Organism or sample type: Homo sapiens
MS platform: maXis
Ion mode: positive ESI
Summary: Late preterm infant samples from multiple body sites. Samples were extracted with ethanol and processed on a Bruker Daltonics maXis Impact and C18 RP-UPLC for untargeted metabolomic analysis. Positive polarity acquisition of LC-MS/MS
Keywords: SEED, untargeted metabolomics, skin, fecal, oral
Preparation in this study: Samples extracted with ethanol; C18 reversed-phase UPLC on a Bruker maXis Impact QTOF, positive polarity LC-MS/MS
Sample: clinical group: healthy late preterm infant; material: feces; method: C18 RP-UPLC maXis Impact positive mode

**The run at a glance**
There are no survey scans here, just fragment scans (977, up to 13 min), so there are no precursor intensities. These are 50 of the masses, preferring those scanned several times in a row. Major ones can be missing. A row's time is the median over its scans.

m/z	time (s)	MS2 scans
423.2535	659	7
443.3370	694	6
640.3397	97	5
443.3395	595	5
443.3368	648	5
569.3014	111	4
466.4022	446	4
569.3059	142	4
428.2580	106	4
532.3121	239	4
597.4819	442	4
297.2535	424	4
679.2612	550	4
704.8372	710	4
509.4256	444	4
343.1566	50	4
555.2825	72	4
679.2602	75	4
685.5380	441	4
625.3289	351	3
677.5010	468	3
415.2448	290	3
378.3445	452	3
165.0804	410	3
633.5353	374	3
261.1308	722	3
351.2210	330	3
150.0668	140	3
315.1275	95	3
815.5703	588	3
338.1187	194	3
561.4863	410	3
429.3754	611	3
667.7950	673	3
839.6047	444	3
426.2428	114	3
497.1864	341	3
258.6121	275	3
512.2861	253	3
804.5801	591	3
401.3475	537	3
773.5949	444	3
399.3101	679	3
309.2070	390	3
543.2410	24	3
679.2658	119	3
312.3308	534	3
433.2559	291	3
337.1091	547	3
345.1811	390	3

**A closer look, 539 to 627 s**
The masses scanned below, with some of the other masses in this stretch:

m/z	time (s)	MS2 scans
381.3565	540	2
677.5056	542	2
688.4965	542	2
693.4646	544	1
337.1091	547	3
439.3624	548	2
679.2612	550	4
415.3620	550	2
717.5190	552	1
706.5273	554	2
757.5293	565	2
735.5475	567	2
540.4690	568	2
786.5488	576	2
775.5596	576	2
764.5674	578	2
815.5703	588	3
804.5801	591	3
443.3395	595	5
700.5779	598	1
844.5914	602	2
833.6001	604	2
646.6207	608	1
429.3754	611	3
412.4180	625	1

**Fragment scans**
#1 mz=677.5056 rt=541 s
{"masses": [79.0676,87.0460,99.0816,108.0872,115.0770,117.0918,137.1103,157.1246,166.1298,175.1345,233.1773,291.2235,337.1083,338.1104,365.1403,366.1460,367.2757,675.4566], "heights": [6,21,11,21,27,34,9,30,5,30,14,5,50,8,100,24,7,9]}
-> Best ion formula, uncertain: C37H70N2NaO7+. A better scan would help confirm this.

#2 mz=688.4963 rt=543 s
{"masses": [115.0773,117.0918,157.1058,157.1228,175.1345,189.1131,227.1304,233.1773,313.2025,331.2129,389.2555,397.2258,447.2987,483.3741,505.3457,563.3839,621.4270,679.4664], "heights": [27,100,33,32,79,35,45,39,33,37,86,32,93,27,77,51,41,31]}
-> Best ion formula, uncertain: C37H70NO10+.
Peak formulas, by exact mass: 115.0773: C6H11O2+; 117.0918: C6H13O2+; 157.1228: C9H17O2+; 175.1345: C9H19O3+; 189.1131: C9H17O4+; 227.1304: C12H19O4+; 233.1773: C12H25O4+; 313.2025: C17H29O5+; 331.2129: C17H31O6+; 389.2555: C20H37O7+; 447.2987: C23H43O8+; 483.3741: C28H51O6+; 505.3457: C26H49O9+; 563.3839: C29H55O10+

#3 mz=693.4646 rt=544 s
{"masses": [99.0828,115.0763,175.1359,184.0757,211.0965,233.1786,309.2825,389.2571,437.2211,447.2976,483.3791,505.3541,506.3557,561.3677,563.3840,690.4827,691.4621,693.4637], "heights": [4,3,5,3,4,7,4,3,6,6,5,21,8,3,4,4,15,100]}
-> Best ion formula, uncertain: C37H66NaO10+.
Peak formulas, by exact mass: 99.0828: C6H11O+; 115.0763: C6H11O2+; 175.1359: C9H19O3+; 233.1786: C12H25O4+; 309.2825: C20H37O2+; 437.2211: C21H34NaO8+; 483.3791: C30H52NaO3+; 693.4637: C37H66NaO10+ (precursor)

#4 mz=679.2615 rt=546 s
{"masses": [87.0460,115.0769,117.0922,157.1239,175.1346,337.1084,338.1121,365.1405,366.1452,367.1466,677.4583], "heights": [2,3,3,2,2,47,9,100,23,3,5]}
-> Candidate ion formulas, none certain: C33H43O15+ 0.46. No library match.

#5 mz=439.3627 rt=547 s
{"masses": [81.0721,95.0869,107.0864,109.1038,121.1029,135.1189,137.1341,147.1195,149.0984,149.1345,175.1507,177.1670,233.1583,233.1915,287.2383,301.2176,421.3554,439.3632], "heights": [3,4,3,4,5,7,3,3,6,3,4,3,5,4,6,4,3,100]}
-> C30H47O2+; most likely C30H46O2 as [M+H]+. No structure assigned. Likely class: Prenol lipids. A better scan would help confirm this.
Peak formulas, by exact mass: 81.0721: C6H9+; 95.0869: C7H11+; 107.0864: C8H11+; 109.1038: C8H13+; 121.1029: C9H13+; 135.1189: C10H15+; 137.1341: C10H17+; 147.1195: C11H15+; 149.0984: C10H13O+; 149.1345: C11H17+; 175.1507: C13H19+; 177.1670: C13H21+; 233.1915: C16H25O+; 287.2383: C20H31O+; 301.2176: C20H29O2+; 439.3632: C30H47O2+ (precursor)
Possible structures for C30H46O2 [M+H]+ (probability): CC1(CO)CCC2(C)CCC3(C)C(=CC(=O)C4C5(C)CC=CC(C)(C)C5CCC43C)C2C1 (0.06); CC1CCC2(C)CCC3(C)C(=CC(=O)C4C5(C)CCC(=O)C(C)(C)C5CCC43C)C2C1C (0.05); Olean-12-ene-3,11-dione, CC1(C)CCC2(C)CCC3(C)C(=CC(=O)C4C5(C)CCC(=O)C(C)(C)C5CCC43C)C2C1 (0.05); not listed (0.84)

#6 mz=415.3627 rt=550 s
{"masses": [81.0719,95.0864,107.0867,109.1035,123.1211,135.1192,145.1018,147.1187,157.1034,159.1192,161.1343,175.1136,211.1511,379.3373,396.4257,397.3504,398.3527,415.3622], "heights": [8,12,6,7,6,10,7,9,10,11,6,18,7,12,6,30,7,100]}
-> C28H47O2+; most likely C28H46O2 as [M+H]+. No structure assigned. A better scan would help confirm this.
Peak formulas, by exact mass: 81.0719: C6H9+; 95.0864: C7H11+; 107.0867: C8H11+; 109.1035: C8H13+; 135.1192: C10H15+; 145.1018: C11H13+; 147.1187: C11H15+; 157.1034: C12H13+; 159.1192: C12H15+; 161.1343: C12H17+; 175.1136: C12H15O+; 211.1511: C16H19+; 379.3373: C28H43+ (2 H2O lost); 397.3504: C28H45O+ (H2O lost); 415.3622: C28H47O2+ (precursor)
Possible structures for C28H46O2 [M+H]+ (probability): CC(C)C(C)CCC(C)C1CCC2C3C(C=O)=C4CC(O)CCC4(C)C3CCC12C (0.21); C=C1C(=CC=C2CCCC3(C)C2CCC3C(C)CCC(C)C(C)C)CC(O)CC1O (0.20); CCC(CCCC1CCC2C3C(=O)C=C4CC(O)CCC4(C)C3CCC12C)C(C)C (0.05); CC(CCCC(C)(C)C)C1CCC2C3C(=O)C=C4CC(O)CCC4(C)C3CCC12C (0.04); 7-Ketocampesterol, CC(C)C(C)CCC(C)C1CCC2C3C(=O)C=C4CC(O)CCC4(C)C3CCC12C (0.03); not listed (0.47)

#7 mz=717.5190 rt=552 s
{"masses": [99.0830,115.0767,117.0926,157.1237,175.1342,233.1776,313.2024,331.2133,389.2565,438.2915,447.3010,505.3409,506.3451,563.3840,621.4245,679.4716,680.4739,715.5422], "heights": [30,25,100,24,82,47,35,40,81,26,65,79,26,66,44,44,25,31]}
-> Fragments with one fitting formula: 99.0830 C6H11O+. Formula: undetermined. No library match.

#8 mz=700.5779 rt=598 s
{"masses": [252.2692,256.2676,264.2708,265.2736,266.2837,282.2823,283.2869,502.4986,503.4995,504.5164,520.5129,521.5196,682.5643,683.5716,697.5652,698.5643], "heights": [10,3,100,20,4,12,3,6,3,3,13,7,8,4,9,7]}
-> [M+H]+ of C40H77NO8. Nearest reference: HexCer 18:1;O2/16:0; the fit is partial. Class: hexosylceramide.
Peak formulas, by exact mass: 252.2692: C17H34N+; 256.2676: C16H34NO+; 264.2708: C18H34N+; 502.4986: C34H64NO+; 682.5643: C40H76NO7+ (H2O lost)

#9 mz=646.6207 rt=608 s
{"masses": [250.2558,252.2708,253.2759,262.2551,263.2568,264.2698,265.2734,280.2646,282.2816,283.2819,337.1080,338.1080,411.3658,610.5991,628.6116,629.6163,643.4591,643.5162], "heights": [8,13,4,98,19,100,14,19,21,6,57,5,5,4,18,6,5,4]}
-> C42H80NO3+; most likely C42H79NO3 as [M+H]+. No structure assigned.
Peak formulas, by exact mass: 250.2558: C17H32N+; 252.2708: C17H34N+; 262.2551: C18H32N+; 264.2698: C18H34N+; 280.2646: C18H34NO+; 282.2816: C18H36NO+; 610.5991: C42H76NO+ (2 H2O lost); 628.6116: C42H78NO2+ (H2O lost)

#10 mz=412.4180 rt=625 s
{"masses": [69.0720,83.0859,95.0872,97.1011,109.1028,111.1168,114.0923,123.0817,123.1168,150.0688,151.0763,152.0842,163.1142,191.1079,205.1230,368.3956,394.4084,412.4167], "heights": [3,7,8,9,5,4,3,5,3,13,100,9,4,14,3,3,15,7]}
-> Ion C26H54NO2+; neutral C26H53NO2, RDBE 1; structure open.
Peak formulas, by exact mass: 83.0859: C6H11+; 95.0872: C7H11+; 97.1011: C7H13+; 109.1028: C8H13+; 123.0817: C8H11O+; 394.4084: C26H52NO+ (H2O lost); 412.4167: C26H54NO2+ (precursor)

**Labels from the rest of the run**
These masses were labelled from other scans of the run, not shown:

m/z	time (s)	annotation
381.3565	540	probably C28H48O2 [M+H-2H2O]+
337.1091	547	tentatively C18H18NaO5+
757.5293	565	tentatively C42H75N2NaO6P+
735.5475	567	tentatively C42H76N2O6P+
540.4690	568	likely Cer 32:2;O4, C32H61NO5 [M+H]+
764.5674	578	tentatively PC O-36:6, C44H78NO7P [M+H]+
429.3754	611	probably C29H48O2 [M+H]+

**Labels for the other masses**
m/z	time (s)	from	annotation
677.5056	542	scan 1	tentatively C37H70N2NaO7+
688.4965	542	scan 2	tentatively C37H70NO10+
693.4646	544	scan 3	tentatively C37H66NaO10+
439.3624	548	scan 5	probably C30H46O2 [M+H]+
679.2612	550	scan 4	unknown
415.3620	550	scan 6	probably C28H46O2 [M+H]+
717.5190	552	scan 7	unknown
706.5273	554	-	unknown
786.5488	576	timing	probably [M+Na]+ of the molecule that gives 764.5674 (tentatively PC O-36:6)
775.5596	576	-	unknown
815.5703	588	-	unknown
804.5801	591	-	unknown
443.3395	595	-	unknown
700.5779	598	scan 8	tentatively HexCer 18:1;O2/16:0 or an isomer, C40H77NO8 [M+H]+
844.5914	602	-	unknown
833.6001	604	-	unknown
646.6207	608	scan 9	probably C42H79NO3 [M+H]+
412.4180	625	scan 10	C26H54NO2+

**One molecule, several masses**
- At 578 s, 2 masses probably come from one molecule, tentatively PC O-36:6 (C44H78NO7P): 764.5674 [M+H]+ and 786.5488 [M+Na]+.